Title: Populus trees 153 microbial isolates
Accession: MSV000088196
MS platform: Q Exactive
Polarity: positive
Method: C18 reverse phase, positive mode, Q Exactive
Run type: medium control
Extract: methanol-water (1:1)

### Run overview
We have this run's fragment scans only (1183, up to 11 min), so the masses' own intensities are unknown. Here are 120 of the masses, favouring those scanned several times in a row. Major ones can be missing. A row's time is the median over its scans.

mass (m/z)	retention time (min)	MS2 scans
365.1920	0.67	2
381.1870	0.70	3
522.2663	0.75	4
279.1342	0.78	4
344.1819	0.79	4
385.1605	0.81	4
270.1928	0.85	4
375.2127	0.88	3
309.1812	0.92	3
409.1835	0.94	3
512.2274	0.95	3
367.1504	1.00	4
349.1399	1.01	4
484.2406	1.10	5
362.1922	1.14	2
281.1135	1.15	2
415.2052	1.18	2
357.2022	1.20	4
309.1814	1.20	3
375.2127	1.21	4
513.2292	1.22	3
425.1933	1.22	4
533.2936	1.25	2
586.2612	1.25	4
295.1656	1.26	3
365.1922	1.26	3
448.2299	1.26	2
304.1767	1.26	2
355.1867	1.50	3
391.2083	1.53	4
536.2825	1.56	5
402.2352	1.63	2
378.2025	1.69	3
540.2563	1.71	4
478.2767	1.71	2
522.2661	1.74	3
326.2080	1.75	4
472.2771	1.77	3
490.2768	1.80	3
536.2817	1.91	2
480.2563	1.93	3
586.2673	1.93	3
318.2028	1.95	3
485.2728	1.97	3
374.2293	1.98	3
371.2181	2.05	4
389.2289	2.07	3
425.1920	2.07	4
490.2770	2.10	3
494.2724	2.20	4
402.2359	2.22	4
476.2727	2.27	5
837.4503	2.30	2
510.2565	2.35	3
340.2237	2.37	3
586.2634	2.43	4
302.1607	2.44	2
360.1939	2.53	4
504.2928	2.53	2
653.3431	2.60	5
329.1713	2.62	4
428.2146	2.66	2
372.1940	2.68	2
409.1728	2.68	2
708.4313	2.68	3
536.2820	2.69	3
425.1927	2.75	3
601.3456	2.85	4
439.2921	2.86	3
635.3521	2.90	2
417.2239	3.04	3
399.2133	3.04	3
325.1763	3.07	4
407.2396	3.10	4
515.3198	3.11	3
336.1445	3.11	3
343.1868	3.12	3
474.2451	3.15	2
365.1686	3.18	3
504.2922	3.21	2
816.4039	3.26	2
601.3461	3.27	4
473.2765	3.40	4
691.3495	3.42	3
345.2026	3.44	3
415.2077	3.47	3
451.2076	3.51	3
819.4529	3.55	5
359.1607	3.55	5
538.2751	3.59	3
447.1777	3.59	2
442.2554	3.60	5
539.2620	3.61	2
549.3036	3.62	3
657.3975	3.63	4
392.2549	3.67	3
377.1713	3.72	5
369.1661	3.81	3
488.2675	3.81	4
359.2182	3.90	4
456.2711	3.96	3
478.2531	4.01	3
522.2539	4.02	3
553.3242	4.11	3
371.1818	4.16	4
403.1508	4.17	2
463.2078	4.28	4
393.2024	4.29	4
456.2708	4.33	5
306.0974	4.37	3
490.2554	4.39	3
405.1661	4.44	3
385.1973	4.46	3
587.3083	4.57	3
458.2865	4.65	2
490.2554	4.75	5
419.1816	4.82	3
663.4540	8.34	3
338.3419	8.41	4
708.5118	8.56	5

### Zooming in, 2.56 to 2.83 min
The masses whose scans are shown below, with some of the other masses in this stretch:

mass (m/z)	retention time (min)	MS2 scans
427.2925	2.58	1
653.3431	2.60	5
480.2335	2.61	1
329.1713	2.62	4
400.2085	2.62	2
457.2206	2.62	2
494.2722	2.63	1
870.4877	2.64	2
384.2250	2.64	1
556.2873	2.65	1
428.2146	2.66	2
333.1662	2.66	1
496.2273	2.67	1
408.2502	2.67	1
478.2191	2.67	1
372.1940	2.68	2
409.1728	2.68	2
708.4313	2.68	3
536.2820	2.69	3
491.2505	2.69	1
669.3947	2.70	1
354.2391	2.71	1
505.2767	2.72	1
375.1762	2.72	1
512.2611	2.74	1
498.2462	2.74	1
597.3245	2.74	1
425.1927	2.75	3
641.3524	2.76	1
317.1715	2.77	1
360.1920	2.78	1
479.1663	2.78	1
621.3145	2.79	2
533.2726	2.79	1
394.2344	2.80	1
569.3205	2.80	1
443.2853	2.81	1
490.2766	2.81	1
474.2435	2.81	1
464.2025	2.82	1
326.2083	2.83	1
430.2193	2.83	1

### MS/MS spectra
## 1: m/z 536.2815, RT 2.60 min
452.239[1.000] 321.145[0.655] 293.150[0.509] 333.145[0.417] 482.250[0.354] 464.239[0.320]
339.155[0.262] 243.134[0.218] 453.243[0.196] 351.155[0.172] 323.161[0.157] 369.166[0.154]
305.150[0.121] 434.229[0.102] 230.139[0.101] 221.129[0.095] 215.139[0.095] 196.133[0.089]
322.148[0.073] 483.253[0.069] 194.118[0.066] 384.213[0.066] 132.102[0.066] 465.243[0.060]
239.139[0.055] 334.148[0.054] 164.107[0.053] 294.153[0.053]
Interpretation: Precursor loses 3 H2O to 482.250. Small ions: 164.107 C10H14NO+, 132.102 C6H14NO2+.

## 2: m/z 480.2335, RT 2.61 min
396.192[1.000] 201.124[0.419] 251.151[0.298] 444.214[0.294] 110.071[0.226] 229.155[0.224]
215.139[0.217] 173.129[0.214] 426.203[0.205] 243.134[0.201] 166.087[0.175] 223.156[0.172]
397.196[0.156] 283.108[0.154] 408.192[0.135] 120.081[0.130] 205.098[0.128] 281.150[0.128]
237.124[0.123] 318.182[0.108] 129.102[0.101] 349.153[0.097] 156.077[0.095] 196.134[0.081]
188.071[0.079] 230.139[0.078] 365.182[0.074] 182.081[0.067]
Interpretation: Tentative composition C23H34N3O8+. Another ion of the same compound would help confirm this. Estimated probability 0.52.
Peaks:
444.214 C23H30N3O6+ (2 H2O lost)
426.203 C23H28N3O5+ (3 H2O lost)
408.192 C23H26N3O4+
396.192 C22H26N3O4+
318.182 C17H24N3O3+ (C6H10O5 lost)
281.150 C14H21N2O4+ (C9H13NO4 lost)
243.134 C11H19N2O4+
237.124 C12H17N2O3+
230.139 C11H20NO4+
229.155 C11H21N2O3+
215.139 C10H19N2O3+
205.098 C11H13N2O2+
201.124 C9H17N2O3+
196.134 C11H18NO2+
188.071 C11H10NO2+
182.081 C9H12NO3+
173.129 C8H17N2O2+
166.087 C9H12NO2+
156.077 C6H10N3O2+
110.071 C5H8N3+

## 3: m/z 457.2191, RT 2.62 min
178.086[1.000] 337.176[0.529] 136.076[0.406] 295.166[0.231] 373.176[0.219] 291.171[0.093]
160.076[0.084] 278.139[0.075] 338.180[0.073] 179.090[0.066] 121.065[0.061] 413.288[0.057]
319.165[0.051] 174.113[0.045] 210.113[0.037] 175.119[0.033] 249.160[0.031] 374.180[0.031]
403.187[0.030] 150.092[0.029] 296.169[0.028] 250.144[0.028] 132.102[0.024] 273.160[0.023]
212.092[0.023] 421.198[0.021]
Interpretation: Ion C21H33N2O9+, likely [M+H]+ of C21H32N2O9; structure open. Estimated probability 0.80.
Peaks:
373.176 C20H25N2O5+
337.176 C17H25N2O5+ (C4H8O4 lost)
319.165 C17H23N2O4+ (C4H10O5 lost)
295.166 C15H23N2O4+ (C6H10O5 lost)
291.171 C16H23N2O3+ (C5H10O6 lost)
278.139 C15H20NO4+ (C6H13NO5 lost)
178.086 C10H12NO2+
174.113 C8H16NO3+
160.076 C10H10NO+
136.076 C8H10NO+
121.065 C8H9O+

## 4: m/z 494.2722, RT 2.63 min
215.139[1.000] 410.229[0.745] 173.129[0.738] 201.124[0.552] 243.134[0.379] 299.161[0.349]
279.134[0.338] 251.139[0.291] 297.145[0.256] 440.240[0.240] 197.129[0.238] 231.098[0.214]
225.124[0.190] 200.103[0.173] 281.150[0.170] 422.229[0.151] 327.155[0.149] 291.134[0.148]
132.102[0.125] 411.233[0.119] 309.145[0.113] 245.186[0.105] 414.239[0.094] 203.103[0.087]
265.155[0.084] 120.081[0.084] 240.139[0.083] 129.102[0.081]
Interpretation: Ion C21H40N3O10+, likely [M+H]+ of C21H39N3O10; structure open. Estimated probability 0.83.
Peaks:
440.240 C21H34N3O7+ (3 H2O lost)
422.229 C21H32N3O6+
410.229 C20H32N3O6+
299.161 C14H23N2O5+ (C7H17NO5 lost)
265.155 C14H21N2O3+
251.139 C13H19N2O3+
245.186 C12H25N2O3+
243.134 C11H19N2O4+
240.139 C16H18NO+
231.098 C9H15N2O5+
225.124 C11H17N2O3+
215.139 C10H19N2O3+
203.103 C8H15N2O4+
201.124 C9H17N2O3+
200.103 C8H14N3O3+
197.129 C10H17N2O2+
173.129 C8H17N2O2+
132.102 C6H14NO2+

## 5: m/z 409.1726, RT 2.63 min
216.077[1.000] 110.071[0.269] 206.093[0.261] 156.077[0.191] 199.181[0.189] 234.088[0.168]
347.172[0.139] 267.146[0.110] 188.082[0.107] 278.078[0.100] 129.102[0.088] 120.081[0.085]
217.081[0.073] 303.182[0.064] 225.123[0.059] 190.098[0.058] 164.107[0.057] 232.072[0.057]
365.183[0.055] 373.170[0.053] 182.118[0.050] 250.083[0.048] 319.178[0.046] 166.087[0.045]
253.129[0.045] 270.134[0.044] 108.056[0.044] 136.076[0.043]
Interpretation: Precursor loses C8H13NO5 to 206.093. Formula candidates: C18H25N4O7+ 0.59. If right, neutral C18H24N4O7, [M+H]+. Assuming C18H25N4O7+: assigned ions: 365.183 C17H25N4O5+, 347.172 C17H23N4O4+, 319.178 C16H23N4O3+, 303.182 C16H23N4O2+, 278.078 C12H12N3O5+, 270.134 C13H20NO5+, 267.146 C12H19N4O3+, 250.083 C11H12N3O4+, 234.088 C11H12N3O3+, 232.072 C11H10N3O3+, 225.123 C11H17N2O3+, 216.077 C11H10N3O2+, 206.093 C10H12N3O2+, 190.098 C10H12N3O+, 188.082 C10H10N3O+, 182.118 C10H16NO2+, 166.087 C9H12NO2+, 164.107 C10H14NO+, 156.077 C6H10N3O2+, 136.076 C8H10NO+, 110.071 C5H8N3+, 108.056 C5H6N3+.

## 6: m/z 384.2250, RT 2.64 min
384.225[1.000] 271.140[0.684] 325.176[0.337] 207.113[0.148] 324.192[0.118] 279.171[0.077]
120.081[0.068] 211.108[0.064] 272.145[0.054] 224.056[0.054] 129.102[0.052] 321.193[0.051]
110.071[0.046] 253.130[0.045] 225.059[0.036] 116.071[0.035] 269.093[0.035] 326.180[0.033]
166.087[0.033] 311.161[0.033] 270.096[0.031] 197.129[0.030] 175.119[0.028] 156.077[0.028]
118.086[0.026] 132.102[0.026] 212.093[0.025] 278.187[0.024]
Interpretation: Formula candidates: C17H30N5O5+ 0.57. If right, neutral C17H29N5O5, [M+H]+. Assuming C17H30N5O5+: fragment formulas: 325.176 C16H25N2O5+, 324.192 C16H26N3O4+, 321.193 C16H25N4O3+, 311.161 C15H23N2O5+, 279.171 C15H23N2O3+, 271.140 C11H19N4O4+, 253.130 C11H17N4O3+, 224.056 C10H10NO5+, 211.108 C10H15N2O3+, 207.113 C11H15N2O2+, 197.129 C10H17N2O2+, 175.119 C6H15N4O2+, 166.087 C9H12NO2+, 156.077 C6H10N3O2+, 116.071 C5H10NO2+, 110.071 C5H8N3+.

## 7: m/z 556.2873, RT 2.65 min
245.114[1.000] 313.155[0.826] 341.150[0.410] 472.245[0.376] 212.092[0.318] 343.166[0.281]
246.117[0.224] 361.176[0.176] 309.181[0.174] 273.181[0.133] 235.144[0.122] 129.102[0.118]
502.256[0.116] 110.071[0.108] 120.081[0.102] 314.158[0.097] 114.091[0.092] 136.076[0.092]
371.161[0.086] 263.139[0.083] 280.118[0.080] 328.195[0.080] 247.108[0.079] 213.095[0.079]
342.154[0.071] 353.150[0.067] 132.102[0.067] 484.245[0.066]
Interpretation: Precursor loses 3 H2O to 502.256. Small ions: 136.076 C8H10NO+, 132.102 C6H14NO2+, 114.091 C6H12NO+, 110.071 C5H8N3+.

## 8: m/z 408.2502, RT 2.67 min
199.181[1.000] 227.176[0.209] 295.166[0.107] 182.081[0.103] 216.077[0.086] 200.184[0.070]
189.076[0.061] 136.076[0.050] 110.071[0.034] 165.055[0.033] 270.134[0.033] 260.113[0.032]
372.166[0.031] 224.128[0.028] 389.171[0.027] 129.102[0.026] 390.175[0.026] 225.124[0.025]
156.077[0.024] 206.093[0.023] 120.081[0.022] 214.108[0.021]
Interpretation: Tentatively Ile-Leu-Tyr, CCC(C)C(N)C(=O)NC(CC(C)C)C(=O)NC(Cc1ccc(O)cc1)C(=O)O or a related isomer (C21H33N3O5, [M+H]+). Estimated probability 0.52. Class: Polypeptides.
Peaks:
295.166 C15H23N2O4+ (C6H11NO lost)
227.176 C12H23N2O2+ (C9H11NO3 lost)
216.077 C11H10N3O2+
199.181 C11H23N2O+
189.076 C8H13O5+
182.081 C9H12NO3+
136.076 C8H10NO+

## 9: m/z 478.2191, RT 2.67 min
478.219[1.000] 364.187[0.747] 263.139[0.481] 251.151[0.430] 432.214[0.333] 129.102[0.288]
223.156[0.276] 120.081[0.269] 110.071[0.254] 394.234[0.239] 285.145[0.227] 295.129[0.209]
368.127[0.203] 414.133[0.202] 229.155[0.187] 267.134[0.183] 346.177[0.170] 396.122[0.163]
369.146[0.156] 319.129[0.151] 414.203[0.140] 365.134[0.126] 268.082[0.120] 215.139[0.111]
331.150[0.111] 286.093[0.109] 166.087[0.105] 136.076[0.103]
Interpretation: Ion C23H32N3O8+, likely [M+H]+ of C23H31N3O8; structure open. Estimated probability 0.82.
Peaks:
478.219 precursor
432.214 C22H30N3O6+ (CH2O2 lost)
414.203 C22H28N3O5+ (CH2O2 + H2O lost)
394.234 C20H32N3O5+ (C3O3 lost)
369.146 C20H21N2O5+
365.134 C17H21N2O7+ (C6H11NO lost)
364.187 C18H26N3O5+ (C5H6O3 lost)
346.177 C18H24N3O4+ (C5H8O4 lost)
331.150 C14H23N2O7+ (C9H9NO lost)
319.129 C16H19N2O5+ (C7H13NO3 lost)
295.129 C14H19N2O5+ (C9H13NO3 lost)
286.093 C12H16NO7+ (C11H16N2O lost)
285.145 C13H21N2O5+ (C10H11NO3 lost)
268.082 C12H14NO6+
267.134 C13H19N2O4+
263.139 C14H19N2O3+
229.155 C11H21N2O3+
215.139 C10H19N2O3+
166.087 C9H12NO2+
136.076 C8H10NO+
110.071 C5H8N3+

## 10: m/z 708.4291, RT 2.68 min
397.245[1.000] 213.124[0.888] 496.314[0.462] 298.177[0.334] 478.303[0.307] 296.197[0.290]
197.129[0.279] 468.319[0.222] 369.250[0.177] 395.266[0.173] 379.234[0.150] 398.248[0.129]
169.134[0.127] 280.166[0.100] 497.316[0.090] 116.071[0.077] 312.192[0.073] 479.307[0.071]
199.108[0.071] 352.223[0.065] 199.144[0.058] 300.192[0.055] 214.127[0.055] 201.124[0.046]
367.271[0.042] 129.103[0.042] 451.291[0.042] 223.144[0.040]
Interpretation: [M+H]+ of C34H57N7O9; probably CC(C)C(NC(=O)C(NC(=O)C1CCCN1C(=O)C(N)C(C)O)C(C)C)C(=O)NC(C(=O)N1CCCC1C(=O)N1CCCC1C(=O)O)C(C)C or a near isomer. Estimated probability 0.80. Class: Polypeptides.
Peaks:
496.314 C24H42N5O6+
369.250 C18H33N4O4+
367.271 C19H35N4O3+
352.223 C18H30N3O4+
312.192 C15H26N3O4+
298.177 C14H24N3O4+
296.197 C15H26N3O3+
280.166 C14H22N3O3+
213.124 C10H17N2O3+
201.124 C9H17N2O3+
199.144 C10H19N2O2+
199.108 C9H15N2O3+
197.129 C10H17N2O2+
169.134 C9H17N2O+
116.071 C5H10NO2+

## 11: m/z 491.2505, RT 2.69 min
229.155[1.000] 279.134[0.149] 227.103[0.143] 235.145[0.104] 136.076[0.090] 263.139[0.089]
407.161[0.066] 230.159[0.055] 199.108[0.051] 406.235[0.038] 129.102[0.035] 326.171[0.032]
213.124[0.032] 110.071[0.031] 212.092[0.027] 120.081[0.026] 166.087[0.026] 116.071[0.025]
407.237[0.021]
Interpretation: Tentative composition C24H35N4O7+. Estimated probability 0.69.
Peaks:
279.134 C14H19N2O4+
263.139 C14H19N2O3+
235.145 C13H19N2O2+
229.155 C11H21N2O3+
227.103 C10H15N2O4+
199.108 C9H15N2O3+
136.076 C8H10NO+

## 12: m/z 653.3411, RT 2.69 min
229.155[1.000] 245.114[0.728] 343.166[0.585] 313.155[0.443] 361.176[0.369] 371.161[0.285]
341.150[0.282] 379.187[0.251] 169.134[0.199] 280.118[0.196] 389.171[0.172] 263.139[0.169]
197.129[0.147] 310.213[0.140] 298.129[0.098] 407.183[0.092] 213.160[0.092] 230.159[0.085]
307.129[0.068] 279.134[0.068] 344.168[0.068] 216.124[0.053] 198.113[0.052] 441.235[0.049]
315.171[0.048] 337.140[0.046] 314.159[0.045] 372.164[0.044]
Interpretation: Ion C31H49N4O11+, likely [M+H]+ of C31H48N4O11; structure open. This scan alone may not settle the call. Estimated probability 0.81.
Peaks:
407.183 C20H27N2O7+
389.171 C20H25N2O6+
379.187 C19H27N2O6+
371.161 C20H23N2O5+
361.176 C19H25N2O5+
343.166 C19H23N2O4+
341.150 C19H21N2O4+
337.140 C16H21N2O6+
315.171 C18H23N2O3+
313.155 C18H21N2O3+
310.213 C16H28N3O3+
307.129 C15H19N2O5+
298.129 C14H20NO6+
280.118 C14H18NO5+
279.134 C14H19N2O4+
263.139 C14H19N2O3+
245.114 C10H17N2O5+
229.155 C11H21N2O3+
216.124 C10H18NO4+
213.160 C11H21N2O2+
198.113 C10H16NO3+
197.129 C10H17N2O2+
169.134 C9H17N2O+

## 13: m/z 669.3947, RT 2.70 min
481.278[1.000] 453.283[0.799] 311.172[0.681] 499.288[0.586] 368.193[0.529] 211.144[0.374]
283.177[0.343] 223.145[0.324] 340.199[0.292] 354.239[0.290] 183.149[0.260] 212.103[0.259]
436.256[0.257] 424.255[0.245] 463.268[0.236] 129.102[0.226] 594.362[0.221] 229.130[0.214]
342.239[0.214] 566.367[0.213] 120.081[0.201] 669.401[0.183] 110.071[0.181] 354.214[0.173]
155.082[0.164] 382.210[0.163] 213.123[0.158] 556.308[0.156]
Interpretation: Ion C30H53N8O9+, likely [M+H]+ of C30H52N8O9; structure open. Estimated probability 0.88. Class: Polypeptides.
Peaks:
669.401 precursor
594.362 C28H48N7O7+ (C2H5NO2 lost)
566.367 C27H48N7O6+ (C3H5NO3 lost)
556.308 C24H42N7O8+ (C6H11NO lost)
499.288 C22H39N6O7+ (C8H14N2O2 lost)
481.278 C22H37N6O6+ (C8H16N2O3 lost)
382.210 C17H28N5O5+
368.193 C16H26N5O5+
340.199 C15H26N5O4+
283.177 C13H23N4O3+
229.130 C9H17N4O3+
223.145 C12H19N2O2+
213.123 C10H17N2O3+
212.103 C9H14N3O3+
211.144 C11H19N2O2+
183.149 C10H19N2O+
155.082 C7H11N2O2+
110.071 C5H8N3+

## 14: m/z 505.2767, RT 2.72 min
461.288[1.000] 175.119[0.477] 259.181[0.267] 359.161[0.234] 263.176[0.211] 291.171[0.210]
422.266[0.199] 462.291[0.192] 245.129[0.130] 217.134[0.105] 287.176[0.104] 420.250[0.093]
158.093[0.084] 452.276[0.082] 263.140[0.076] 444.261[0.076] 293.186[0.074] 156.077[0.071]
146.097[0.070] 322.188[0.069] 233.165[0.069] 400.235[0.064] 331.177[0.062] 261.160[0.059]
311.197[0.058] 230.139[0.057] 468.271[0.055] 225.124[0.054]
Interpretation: Tentative composition C24H37N6O6+. This scan alone may not settle the call. Estimated probability 0.75.
Peaks:
461.288 C23H37N6O4+ (CO2 lost)
444.261 C23H34N5O4+ (CH3NO2 lost)
422.266 C22H36N3O5+ (C2HN3O lost)
420.250 C22H34N3O5+ (C2H3N3O lost)
400.235 C21H30N5O3+ (C3H7NO3 lost)
359.161 C19H23N2O5+ (C5H14N4O lost)
331.177 C17H23N4O3+ (C7H14N2O3 lost)
322.188 C15H24N5O3+ (C9H13NO3 lost)
311.197 C16H27N2O4+ (C8H10N4O2 lost)
293.186 C16H25N2O3+
291.171 C16H23N2O3+
287.176 C17H23N2O2+
263.176 C15H23N2O2+
263.140 C14H19N2O3+
261.160 C15H21N2O2+
259.181 C16H23N2O+
245.129 C14H17N2O2+
233.165 C14H21N2O+
230.139 C11H20NO4+
225.124 C11H17N2O3+
217.134 C13H17N2O+
175.119 C6H15N4O2+
158.093 C6H12N3O2+
156.077 C6H10N3O2+
146.097 C10H12N+

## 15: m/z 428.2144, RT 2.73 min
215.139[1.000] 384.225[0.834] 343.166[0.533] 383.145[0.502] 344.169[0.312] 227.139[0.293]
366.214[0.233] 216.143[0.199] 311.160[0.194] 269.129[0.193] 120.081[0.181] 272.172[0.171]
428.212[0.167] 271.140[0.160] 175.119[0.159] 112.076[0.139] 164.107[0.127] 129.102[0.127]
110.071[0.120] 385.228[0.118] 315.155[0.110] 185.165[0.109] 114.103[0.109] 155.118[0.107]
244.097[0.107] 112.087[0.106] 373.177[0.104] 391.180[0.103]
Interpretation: Precursor loses CO2 to 384.225. Small ions: 164.107 C10H14NO+, 155.118 C8H15N2O+, 114.103 C5H12N3+, 112.087 C5H10N3+, 112.076 C6H10NO+, 110.071 C5H8N3+.

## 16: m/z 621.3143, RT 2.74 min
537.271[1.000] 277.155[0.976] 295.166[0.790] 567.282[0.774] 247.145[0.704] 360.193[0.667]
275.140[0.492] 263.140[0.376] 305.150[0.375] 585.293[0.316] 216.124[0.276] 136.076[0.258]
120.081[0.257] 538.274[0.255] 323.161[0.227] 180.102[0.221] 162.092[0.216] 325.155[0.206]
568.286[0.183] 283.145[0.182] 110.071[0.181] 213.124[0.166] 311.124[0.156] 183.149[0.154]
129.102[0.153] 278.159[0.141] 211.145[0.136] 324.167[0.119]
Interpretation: Precursor loses 2 H2O to 585.293, 3 H2O to 567.282. Small ions: 136.076 C8H10NO+, 110.071 C5H8N3+. Possible markers: 136.076 (tyrosine immonium), 110.071 (histidine immonium).

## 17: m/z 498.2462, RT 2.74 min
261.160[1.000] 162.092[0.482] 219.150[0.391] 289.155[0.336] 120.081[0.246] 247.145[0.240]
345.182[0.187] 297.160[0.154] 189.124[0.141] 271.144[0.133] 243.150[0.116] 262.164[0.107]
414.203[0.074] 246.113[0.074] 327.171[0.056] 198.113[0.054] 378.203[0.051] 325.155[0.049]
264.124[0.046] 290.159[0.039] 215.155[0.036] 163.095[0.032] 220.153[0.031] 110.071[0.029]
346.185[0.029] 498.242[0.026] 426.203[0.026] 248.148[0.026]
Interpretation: Ion C23H36N3O9+, likely [M+H]+ of C23H35N3O9; structure open. Estimated probability 0.87.
Peaks:
498.242 precursor
414.203 C22H28N3O5+
378.203 C19H28N3O5+ (C4H8O4 lost)
345.182 C19H25N2O4+ (C4H11NO5 lost)
289.155 C16H21N2O3+
271.144 C16H19N2O2+
264.124 C14H18NO4+
261.160 C15H21N2O2+
247.145 C14H19N2O2+
246.113 C14H16NO3+
243.150 C15H19N2O+
219.150 C13H19N2O+
198.113 C10H16NO3+
189.124 C8H17N2O3+
162.092 C10H12NO+

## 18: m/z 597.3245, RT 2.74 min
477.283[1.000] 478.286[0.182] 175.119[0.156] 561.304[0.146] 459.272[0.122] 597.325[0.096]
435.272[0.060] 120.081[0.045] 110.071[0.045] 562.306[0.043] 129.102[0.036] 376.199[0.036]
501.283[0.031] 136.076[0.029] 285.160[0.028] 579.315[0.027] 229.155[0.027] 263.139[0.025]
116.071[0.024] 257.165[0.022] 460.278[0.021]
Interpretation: Precursor loses 2 H2O to 561.304.

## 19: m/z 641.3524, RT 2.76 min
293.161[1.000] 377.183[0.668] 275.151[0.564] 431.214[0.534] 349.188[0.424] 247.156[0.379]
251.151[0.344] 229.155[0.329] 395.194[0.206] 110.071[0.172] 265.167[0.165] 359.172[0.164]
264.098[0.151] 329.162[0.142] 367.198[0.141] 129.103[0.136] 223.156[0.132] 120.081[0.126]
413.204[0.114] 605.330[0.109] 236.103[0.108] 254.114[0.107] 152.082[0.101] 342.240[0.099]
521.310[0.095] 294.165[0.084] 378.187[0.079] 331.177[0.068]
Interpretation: Ion C29H49N6O10+, likely [M+H]+ of C29H48N6O10; structure open. This scan alone may not settle the call. Estimated probability 0.75.
Peaks:
605.330 C29H45N6O8+ (2 H2O lost)
521.310 C25H41N6O6+ (C4H8O4 lost)
431.214 C18H31N4O8+
413.204 C18H29N4O7+
395.194 C18H27N4O6+
377.183 C18H25N4O5+
367.198 C17H27N4O5+
359.172 C18H23N4O4+
349.188 C17H25N4O4+
342.240 C17H32N3O4+
329.162 C17H21N4O3+
293.161 C14H21N4O3+
275.151 C14H19N4O2+
265.167 C13H21N4O2+
264.098 C12H14N3O4+
254.114 C11H16N3O4+
251.151 C12H19N4O2+
247.156 C13H19N4O+
236.103 C11H14N3O3+
229.155 C11H21N2O3+
223.156 C11H19N4O+
152.082 C7H10N3O+
110.071 C5H8N3+

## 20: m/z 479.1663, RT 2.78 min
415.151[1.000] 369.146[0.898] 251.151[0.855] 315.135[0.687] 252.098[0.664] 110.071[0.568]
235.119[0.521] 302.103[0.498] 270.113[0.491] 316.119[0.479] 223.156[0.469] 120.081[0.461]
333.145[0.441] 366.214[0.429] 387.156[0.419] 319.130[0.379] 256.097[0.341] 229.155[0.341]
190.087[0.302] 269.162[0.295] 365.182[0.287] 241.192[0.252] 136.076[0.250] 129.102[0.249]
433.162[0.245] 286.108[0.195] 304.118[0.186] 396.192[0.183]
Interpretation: Ion C22H27N2O10+, likely [M+H]+ of C22H26N2O10; structure open. This scan alone may not settle the call. Estimated probability 0.81.
Peaks:
433.162 C21H25N2O8+ (CH2O2 lost)
415.151 C21H23N2O7+ (CH2O2 + H2O lost)
387.156 C20H23N2O6+ (C2H4O4 lost)
369.146 C20H21N2O5+ (C2H6O5 lost)
333.145 C17H21N2O5+ (C5H6O5 lost)
319.130 C16H19N2O5+ (C6H8O5 lost)
316.119 C17H18NO5+ (C5H9NO5 lost)
315.135 C17H19N2O4+ (C5H8O6 lost)
304.118 C16H18NO5+ (C6H9NO5 lost)
302.103 C16H16NO5+ (C6H11NO5 lost)
286.108 C16H16NO4+ (C6H11NO6 lost)
270.113 C16H16NO3+
269.162 C14H23NO4+•
256.097 C15H14NO3+
229.155 C11H21N2O3+
190.087 C11H12NO2+
136.076 C8H10NO+

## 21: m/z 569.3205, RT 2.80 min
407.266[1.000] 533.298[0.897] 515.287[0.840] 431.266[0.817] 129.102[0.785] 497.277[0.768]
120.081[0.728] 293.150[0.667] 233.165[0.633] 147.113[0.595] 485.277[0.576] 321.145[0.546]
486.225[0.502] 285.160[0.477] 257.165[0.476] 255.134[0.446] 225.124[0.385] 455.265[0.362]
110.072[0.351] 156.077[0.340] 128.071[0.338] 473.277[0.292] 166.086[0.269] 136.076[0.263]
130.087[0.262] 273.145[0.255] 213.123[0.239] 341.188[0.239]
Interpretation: Ion C27H45N4O9+, likely [M+H]+ of C27H44N4O9; structure open. Estimated probability 0.87.
Peaks:
533.298 C27H41N4O7+ (2 H2O lost)
515.287 C27H39N4O6+ (3 H2O lost)
407.266 C21H35N4O4+ (C6H10O5 lost)
321.145 C16H21N2O5+
293.150 C15H21N2O4+
285.160 C17H21N2O2+
273.145 C12H21N2O5+
257.165 C16H21N2O+
255.134 C12H19N2O4+
233.165 C14H21N2O+
225.124 C11H17N2O3+
213.123 C10H17N2O3+
166.086 C9H12NO2+
156.077 C6H10N3O2+
147.113 C6H15N2O2+
136.076 C8H10NO+
130.087 C6H12NO2+
128.071 C6H10NO2+
110.072 C5H8N3+

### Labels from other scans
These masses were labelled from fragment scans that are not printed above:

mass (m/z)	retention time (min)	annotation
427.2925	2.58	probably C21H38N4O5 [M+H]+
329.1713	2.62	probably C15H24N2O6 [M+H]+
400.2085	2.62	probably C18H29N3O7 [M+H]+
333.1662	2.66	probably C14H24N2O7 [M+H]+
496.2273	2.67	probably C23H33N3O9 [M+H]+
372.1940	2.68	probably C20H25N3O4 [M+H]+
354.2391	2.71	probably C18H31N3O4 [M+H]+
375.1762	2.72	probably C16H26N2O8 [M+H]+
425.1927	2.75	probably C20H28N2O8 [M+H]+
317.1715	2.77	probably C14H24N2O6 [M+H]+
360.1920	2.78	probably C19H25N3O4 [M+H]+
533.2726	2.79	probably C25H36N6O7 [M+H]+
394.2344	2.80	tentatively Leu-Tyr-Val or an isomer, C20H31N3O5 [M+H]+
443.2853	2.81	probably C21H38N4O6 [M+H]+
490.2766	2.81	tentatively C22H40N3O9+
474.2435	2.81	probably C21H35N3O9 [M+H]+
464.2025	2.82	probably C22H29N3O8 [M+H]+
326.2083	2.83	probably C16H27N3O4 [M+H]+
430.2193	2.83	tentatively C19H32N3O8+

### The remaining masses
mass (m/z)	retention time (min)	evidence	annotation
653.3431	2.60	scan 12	probably C31H48N4O11 [M+H]+
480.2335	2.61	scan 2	tentatively C23H34N3O8+
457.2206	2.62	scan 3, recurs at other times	probably C21H32N2O9 [M+H]+ (perhaps background, or a peak's tail)
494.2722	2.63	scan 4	probably C21H39N3O10 [M+H]+
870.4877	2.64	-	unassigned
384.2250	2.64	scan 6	unassigned
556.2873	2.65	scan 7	unassigned
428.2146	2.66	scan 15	unassigned
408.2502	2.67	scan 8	tentatively Ile-Leu-Tyr or an isomer, C21H33N3O5 [M+H]+
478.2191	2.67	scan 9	probably C23H31N3O8 [M+H]+
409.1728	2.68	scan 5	unassigned
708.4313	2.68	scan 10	likely CC(C)C(NC(=O)C(NC(=O)C1CCCN1C(=O)C(N)C(C)O)C(C)C)C(=O)NC(C(=O)N1CCCC1C(=O)N1CCCC1C(=O)O)C(C)C or an isomer, C34H57N7O9 [M+H]+
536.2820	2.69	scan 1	unassigned
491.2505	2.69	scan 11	tentatively C24H35N4O7+
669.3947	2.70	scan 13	probably C30H52N8O9 [M+H]+
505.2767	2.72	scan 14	tentatively C24H37N6O6+
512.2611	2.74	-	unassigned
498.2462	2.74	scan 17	probably C23H35N3O9 [M+H]+
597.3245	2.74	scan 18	unassigned
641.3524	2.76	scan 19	probably C29H48N6O10 [M+H]+
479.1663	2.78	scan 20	probably C22H26N2O10 [M+H]+
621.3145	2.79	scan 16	unassigned
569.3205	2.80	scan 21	probably C27H44N4O9 [M+H]+